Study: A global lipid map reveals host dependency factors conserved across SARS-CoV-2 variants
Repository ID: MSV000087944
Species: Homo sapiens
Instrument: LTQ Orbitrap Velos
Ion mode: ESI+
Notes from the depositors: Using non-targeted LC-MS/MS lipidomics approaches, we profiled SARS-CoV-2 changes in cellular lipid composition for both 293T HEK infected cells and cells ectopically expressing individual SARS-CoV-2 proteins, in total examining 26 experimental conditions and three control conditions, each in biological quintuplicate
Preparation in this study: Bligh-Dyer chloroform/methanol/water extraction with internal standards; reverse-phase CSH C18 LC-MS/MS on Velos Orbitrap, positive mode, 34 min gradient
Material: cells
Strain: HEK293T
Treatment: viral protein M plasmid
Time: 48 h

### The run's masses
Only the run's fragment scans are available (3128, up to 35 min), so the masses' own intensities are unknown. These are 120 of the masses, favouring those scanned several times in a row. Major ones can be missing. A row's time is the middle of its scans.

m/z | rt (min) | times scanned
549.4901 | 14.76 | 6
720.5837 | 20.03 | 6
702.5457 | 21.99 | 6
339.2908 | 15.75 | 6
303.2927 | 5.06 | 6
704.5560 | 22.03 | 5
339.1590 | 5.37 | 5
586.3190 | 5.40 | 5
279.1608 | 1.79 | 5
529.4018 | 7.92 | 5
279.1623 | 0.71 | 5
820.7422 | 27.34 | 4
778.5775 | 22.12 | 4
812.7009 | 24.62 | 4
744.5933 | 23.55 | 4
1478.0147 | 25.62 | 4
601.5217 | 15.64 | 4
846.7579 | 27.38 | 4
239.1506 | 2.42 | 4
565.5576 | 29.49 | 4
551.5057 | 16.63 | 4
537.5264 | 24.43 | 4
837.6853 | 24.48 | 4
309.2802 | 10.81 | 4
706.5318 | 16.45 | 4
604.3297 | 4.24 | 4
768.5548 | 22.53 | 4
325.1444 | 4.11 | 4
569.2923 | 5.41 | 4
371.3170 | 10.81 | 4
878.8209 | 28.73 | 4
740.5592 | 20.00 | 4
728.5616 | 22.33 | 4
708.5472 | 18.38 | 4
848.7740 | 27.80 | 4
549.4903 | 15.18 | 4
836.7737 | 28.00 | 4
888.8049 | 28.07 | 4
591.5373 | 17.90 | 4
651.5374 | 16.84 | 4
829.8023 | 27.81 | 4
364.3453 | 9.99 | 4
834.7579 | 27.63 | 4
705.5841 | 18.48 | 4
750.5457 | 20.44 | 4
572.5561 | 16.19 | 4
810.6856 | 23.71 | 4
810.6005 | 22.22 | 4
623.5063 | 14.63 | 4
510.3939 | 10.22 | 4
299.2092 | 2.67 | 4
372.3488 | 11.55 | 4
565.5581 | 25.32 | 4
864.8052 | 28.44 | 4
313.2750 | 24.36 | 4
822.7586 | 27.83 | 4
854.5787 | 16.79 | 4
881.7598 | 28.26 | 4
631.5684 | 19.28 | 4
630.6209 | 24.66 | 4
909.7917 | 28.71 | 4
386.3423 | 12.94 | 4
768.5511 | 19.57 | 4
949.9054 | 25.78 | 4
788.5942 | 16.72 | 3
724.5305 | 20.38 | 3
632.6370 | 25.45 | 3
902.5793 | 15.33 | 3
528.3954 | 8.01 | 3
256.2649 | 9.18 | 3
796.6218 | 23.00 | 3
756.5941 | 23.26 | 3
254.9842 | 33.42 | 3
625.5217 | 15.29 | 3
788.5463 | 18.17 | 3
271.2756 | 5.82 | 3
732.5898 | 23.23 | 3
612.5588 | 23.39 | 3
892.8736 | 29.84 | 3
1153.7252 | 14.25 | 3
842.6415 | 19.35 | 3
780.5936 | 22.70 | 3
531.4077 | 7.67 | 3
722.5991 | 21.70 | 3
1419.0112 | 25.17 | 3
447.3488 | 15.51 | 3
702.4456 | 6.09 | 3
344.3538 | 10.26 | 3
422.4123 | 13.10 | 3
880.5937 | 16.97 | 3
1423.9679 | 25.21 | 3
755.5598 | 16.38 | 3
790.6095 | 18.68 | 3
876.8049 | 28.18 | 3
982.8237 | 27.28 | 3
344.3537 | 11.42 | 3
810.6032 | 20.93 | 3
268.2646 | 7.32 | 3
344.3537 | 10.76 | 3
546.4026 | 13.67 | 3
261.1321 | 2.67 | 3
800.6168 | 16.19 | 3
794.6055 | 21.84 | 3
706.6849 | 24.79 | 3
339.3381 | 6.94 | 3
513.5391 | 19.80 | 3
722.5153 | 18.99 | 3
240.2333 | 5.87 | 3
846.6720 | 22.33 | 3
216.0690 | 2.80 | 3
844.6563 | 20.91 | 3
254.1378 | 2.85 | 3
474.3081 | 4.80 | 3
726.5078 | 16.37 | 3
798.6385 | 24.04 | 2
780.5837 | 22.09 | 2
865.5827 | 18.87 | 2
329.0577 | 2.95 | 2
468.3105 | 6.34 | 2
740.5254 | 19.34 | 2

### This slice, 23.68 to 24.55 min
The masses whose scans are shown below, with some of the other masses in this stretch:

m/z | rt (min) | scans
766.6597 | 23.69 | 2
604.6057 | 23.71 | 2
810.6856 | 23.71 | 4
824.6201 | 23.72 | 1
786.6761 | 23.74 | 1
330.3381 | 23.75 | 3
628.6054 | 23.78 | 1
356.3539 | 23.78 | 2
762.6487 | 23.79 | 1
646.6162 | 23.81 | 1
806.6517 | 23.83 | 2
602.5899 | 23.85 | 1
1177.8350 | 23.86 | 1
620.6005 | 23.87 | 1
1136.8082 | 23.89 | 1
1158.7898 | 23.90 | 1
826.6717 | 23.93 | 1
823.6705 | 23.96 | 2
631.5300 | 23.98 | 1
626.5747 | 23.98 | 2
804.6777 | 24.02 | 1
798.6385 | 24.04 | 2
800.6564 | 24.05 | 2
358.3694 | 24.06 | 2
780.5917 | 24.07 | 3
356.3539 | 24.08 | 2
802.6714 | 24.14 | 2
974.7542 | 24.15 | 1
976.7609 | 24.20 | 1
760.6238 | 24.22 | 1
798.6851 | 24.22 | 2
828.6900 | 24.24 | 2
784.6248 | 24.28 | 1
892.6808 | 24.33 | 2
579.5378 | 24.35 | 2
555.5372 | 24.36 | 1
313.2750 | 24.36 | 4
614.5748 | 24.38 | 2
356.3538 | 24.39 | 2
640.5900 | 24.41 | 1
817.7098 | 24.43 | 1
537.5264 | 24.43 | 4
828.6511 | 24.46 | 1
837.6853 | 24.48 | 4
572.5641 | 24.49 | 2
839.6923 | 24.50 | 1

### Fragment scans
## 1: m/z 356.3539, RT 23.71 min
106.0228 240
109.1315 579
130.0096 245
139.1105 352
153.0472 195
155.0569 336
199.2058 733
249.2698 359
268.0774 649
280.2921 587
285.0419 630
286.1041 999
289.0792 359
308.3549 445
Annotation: Ion formula C22H46NO2+; adduct and structure open. Much of the strong signal is not assigned to this ion.

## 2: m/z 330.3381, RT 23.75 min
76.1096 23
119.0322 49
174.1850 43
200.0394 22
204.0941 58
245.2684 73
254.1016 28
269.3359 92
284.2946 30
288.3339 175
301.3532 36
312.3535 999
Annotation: Ion formula probably C20H44NO2+. Much of the strong signal is not assigned to this ion.

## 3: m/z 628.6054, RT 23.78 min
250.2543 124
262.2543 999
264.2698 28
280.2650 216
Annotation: Ion formula C42H78NO2+; adduct and structure open. Confidence 1.00.
Assigned peaks: 250.2543 C17H32N+; 262.2543 C18H32N+; 280.2650 C18H34NO+

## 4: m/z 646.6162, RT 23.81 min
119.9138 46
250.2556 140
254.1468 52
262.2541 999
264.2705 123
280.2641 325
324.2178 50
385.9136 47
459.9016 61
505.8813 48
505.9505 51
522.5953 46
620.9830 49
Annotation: C42H80NO3+; most likely C42H79NO3 as [M+H]+. No structure assigned. A better scan would help confirm this. Confidence 0.88.
Assigned peaks: 262.2541 C18H32N+; 264.2705 C18H34N+; 280.2641 C18H34NO+

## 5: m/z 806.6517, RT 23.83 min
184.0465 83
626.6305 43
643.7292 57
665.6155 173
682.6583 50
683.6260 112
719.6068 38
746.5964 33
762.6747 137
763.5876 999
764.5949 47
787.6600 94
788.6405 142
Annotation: Ion formula probably C46H89NNaO8+. Another ion of the same compound would help confirm this.

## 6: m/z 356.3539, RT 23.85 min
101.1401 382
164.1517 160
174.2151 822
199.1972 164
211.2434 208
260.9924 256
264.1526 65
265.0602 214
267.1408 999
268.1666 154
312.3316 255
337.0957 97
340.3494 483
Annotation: Ion formula C22H46NO2+; adduct and structure open. Much of the strong signal is not assigned to this ion.

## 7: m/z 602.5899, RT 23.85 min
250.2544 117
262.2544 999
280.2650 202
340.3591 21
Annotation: Ion formula C40H76NO2+; adduct and structure open. Confidence 1.00. Likely class: Fatty Acyls.
Assigned peaks: 250.2544 C17H32N+; 262.2544 C18H32N+; 280.2650 C18H34NO+

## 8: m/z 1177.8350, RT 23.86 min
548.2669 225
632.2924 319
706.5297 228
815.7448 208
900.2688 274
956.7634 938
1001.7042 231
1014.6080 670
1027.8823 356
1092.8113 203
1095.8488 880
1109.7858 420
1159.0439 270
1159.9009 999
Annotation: Ion formula probably C62H117N2O18+. Another ion of the same compound would help confirm this.

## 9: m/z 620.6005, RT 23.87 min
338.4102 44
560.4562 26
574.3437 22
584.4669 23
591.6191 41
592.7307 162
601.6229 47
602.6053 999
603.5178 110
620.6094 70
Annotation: Reads as inorganic or metal-containing ion. Confidence 0.65.

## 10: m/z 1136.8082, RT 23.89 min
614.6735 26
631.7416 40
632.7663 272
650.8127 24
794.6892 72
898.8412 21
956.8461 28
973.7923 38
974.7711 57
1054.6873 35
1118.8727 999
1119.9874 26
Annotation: Ion formula probably C60H114NO18+. A better scan would help confirm this. Much of the strong signal is not assigned to this ion.

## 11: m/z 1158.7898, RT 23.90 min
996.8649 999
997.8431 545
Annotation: Ion formula probably C60H113NNaO18+. Another ion of the same compound would help confirm this.

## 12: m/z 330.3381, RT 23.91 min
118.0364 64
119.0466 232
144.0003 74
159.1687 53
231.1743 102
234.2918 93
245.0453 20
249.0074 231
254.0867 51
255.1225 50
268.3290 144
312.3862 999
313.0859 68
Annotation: Ion formula probably C20H44NO2+. Much of the strong signal is not assigned to this ion.

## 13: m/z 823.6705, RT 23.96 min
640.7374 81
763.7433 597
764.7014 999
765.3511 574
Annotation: Ion formula C46H93N2NaO6P+; adduct and structure open. A better scan would help confirm this. Much of the strong signal is not assigned to this ion.

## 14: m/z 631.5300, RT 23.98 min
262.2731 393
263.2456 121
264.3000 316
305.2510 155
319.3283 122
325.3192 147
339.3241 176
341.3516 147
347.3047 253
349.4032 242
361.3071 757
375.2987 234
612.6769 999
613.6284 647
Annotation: Ion formula probably C38H72NaO5+. Another ion of the same compound would help confirm this.

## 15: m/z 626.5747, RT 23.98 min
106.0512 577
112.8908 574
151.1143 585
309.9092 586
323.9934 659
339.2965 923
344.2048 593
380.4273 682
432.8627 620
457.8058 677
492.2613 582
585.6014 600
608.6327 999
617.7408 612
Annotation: Ion formula probably C38H76NO5+. Much of the strong signal is not assigned to this ion.

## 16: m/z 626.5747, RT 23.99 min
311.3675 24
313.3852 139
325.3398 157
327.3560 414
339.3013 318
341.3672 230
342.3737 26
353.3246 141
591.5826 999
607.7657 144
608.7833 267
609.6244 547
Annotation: Ion formula probably C38H76NO5+. A better scan would help confirm this. Much of the strong signal is not assigned to this ion.

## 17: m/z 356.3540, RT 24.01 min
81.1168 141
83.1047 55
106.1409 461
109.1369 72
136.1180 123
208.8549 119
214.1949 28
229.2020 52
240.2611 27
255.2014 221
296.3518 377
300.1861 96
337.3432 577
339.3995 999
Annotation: Ion formula probably C22H46NO2+. Much of the strong signal is not assigned to this ion.

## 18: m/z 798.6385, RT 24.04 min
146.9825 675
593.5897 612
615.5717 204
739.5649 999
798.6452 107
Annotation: Probably PC O-36:0, C44H90NO7P, as [M+Na]+. Confidence 0.76.
Assigned peaks: 146.9825 C2H5NaO4P+; 593.5897 C39H77O3+; 739.5649 C41H81NaO7P+ loss of C3H9N; 798.6452 precursor

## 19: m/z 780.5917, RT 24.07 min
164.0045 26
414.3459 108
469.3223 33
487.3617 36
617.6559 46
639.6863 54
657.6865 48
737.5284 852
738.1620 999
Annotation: Ion formula probably C43H84NNaO7P+. Another ion of the same compound would help confirm this. Much of the strong signal is not assigned to this ion.

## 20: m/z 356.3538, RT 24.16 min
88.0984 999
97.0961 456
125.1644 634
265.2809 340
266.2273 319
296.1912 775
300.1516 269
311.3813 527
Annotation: Ion formula C22H46NO2+; adduct and structure open. Much of the strong signal is not assigned to this ion.

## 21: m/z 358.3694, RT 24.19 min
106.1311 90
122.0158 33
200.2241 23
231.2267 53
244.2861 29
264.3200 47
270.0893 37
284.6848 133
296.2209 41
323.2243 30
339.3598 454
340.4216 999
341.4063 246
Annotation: Ion formula probably C22H48NO2+. Much of the strong signal is not assigned to this ion.

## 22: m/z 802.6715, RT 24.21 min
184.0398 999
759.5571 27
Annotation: Ion formula probably C46H93NO7P+.

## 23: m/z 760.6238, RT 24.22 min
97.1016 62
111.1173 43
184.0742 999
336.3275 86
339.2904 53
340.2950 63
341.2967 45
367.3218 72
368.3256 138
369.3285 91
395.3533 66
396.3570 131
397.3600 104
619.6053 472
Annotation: Ion formula C43H87NO7P+; adduct and structure open. Confidence 0.98. Likely class: Glycerophospholipids.
Assigned peaks: 97.1016 C7H13+; 111.1173 C8H15+; 184.0742 C5H15NO4P+; 336.3275 C22H42NO+; 339.2904 C21H39O3+; 367.3218 C23H43O3+; 395.3533 C25H47O3+; 619.6053 C41H79O3+

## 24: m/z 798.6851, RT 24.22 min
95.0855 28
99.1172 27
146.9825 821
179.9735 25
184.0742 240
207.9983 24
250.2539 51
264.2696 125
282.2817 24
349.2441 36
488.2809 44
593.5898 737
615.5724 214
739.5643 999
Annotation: Ion formula probably C47H92NO8+. A better scan would help confirm this.

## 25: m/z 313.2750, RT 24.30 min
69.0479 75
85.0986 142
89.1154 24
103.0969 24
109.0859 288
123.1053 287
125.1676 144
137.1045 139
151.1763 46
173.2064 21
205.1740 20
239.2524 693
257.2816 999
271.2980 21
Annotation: Ion formula probably C19H37O3+. A better scan would help confirm this. Much of the strong signal is not assigned to this ion.

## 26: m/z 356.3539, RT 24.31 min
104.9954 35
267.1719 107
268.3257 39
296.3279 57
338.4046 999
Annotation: Ion formula C22H46NO2+; adduct and structure open. Much of the strong signal is not assigned to this ion.

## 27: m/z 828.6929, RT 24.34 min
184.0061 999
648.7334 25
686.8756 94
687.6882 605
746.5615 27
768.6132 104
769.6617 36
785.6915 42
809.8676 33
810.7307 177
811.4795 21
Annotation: Ion formula probably C48H94NO9+. A better scan would help confirm this.

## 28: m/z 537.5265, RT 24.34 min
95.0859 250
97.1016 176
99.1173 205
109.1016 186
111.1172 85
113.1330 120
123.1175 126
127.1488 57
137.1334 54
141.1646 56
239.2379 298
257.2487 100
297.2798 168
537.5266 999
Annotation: Tentative formulas, best first: C35H69O3+ 0.88. The first would be C35H68O3 as [M+H]+. Assuming C35H69O3+: fragment formulas: 297.2798 C19H37O2+, 257.2487 C16H33O2+, 239.2379 C16H31O+, 141.1646 C10H21+, 137.1334 C10H17+, 127.1488 C9H19+, 123.1175 C9H15+, 113.1330 C8H17+, 111.1172 C8H15+, 109.1016 C8H13+, 99.1173 C7H15+, 97.1016 C7H13+, 95.0859 C7H11+.

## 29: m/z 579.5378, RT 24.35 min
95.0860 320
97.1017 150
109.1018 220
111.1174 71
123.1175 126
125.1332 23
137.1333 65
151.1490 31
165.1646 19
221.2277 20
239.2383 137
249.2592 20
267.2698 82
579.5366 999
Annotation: Ion formula probably C37H71O4+.
Assigned peaks: 95.0860 C7H11+; 97.1017 C7H13+; 109.1018 C8H13+; 111.1174 C8H15+; 123.1175 C9H15+; 125.1332 C9H17+; 137.1333 C10H17+; 151.1490 C11H19+; 165.1646 C12H21+; 221.2277 C16H29+; 239.2383 C16H31O+; 249.2592 C18H33+; 267.2698 C18H35O+; 579.5366 precursor

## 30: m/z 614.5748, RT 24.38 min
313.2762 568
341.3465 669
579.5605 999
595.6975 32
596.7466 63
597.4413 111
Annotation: Ion formula C37H76NO5+; adduct and structure open. Confidence 0.98. Likely class: Glycerolipids.
Assigned peaks: 313.2762 C19H37O3+

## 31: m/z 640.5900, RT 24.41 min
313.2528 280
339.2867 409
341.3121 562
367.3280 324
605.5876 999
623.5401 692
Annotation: Ion formula C39H78NO5+; adduct and structure open. Much of the strong signal is not assigned to this ion.

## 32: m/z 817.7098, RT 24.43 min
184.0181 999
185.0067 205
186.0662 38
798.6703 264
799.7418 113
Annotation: Ion formula probably C47H96N2O6P+. What was isolated is the M+2 isotope of that ion.

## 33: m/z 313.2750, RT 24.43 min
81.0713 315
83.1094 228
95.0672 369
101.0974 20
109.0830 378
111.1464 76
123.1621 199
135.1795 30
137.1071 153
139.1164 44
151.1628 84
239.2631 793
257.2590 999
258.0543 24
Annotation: Ion formula C19H37O3+; adduct and structure open. A better scan would help confirm this. Much of the strong signal is not assigned to this ion.

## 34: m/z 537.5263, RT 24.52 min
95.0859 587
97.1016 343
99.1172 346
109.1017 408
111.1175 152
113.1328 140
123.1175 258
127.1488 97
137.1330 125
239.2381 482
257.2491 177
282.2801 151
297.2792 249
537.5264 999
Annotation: Tentative formulas, best first: C35H69O3+ 0.88. The first would be C35H68O3 as [M+H]+. Assuming C35H69O3+: assigned product ions: 297.2792 C19H37O2+, 257.2491 C16H33O2+, 239.2381 C16H31O+, 137.1330 C10H17+, 127.1488 C9H19+, 123.1175 C9H15+, 113.1328 C8H17+, 111.1175 C8H15+, 109.1017 C8H13+, 99.1172 C7H15+, 97.1016 C7H13+, 95.0859 C7H11+.

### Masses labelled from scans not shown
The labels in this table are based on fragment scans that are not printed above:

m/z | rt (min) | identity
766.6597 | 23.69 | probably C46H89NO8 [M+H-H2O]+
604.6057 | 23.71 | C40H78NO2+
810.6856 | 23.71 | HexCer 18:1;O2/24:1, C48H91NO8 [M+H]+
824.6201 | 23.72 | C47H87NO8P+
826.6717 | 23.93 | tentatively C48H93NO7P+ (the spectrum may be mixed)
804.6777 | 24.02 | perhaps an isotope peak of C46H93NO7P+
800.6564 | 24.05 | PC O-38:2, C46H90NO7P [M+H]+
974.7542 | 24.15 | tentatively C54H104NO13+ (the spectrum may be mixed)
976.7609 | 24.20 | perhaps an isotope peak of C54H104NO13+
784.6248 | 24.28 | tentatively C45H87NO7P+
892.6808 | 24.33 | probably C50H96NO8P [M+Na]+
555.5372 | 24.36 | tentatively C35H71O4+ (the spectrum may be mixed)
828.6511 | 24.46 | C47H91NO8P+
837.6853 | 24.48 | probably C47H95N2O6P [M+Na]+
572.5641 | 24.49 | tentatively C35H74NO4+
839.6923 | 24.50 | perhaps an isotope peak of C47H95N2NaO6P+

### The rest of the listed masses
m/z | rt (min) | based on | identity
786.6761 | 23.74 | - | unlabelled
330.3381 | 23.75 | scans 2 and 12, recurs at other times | tentatively C20H44NO2+ (the spectrum may be mixed) (perhaps background, or a peak's tail)
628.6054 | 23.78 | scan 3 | C42H78NO2+
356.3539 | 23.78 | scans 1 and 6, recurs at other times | probably C22H46NO2+ (the spectrum may be mixed) (perhaps background, or a peak's tail)
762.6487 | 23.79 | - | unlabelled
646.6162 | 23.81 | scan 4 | probably C42H79NO3 [M+H]+
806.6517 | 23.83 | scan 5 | tentatively C46H89NNaO8+
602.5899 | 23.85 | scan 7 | C40H76NO2+
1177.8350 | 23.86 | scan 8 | tentatively C62H117N2O18+
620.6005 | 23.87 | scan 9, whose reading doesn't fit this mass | unlabelled
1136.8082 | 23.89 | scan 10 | tentatively C60H114NO18+ (the spectrum may be mixed)
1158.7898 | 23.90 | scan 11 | tentatively C60H113NNaO18+
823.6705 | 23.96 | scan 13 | probably C46H93N2NaO6P+ (the spectrum may be mixed)
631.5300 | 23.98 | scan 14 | tentatively C38H72NaO5+
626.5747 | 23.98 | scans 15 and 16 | tentatively C38H76NO5+ (the spectrum may be mixed)
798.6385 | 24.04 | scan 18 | likely PC O-36:0, C44H90NO7P [M+Na]+
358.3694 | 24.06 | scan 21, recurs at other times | tentatively C22H48NO2+ (the spectrum may be mixed) (perhaps background, or a peak's tail)
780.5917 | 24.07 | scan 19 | tentatively C43H84NNaO7P+ (the spectrum may be mixed)
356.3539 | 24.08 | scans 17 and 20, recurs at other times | tentatively C22H46NO2+ (the spectrum may be mixed) (perhaps background, or a peak's tail)
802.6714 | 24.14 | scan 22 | tentatively C46H93NO7P+
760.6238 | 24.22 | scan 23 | C43H87NO7P+
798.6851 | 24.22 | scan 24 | tentatively C47H92NO8+
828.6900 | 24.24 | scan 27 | tentatively C48H94NO9+
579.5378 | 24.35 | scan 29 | tentatively C37H71O4+
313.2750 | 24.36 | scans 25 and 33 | tentatively C19H37O3+ (the spectrum may be mixed)
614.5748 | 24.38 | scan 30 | C37H76NO5+
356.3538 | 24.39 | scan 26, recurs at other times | probably C22H46NO2+ (the spectrum may be mixed) (perhaps background, or a peak's tail)
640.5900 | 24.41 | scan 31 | probably C39H78NO5+ (the spectrum may be mixed)
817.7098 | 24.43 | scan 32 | perhaps an isotope peak of C47H96N2O6P+
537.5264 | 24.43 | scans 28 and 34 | unlabelled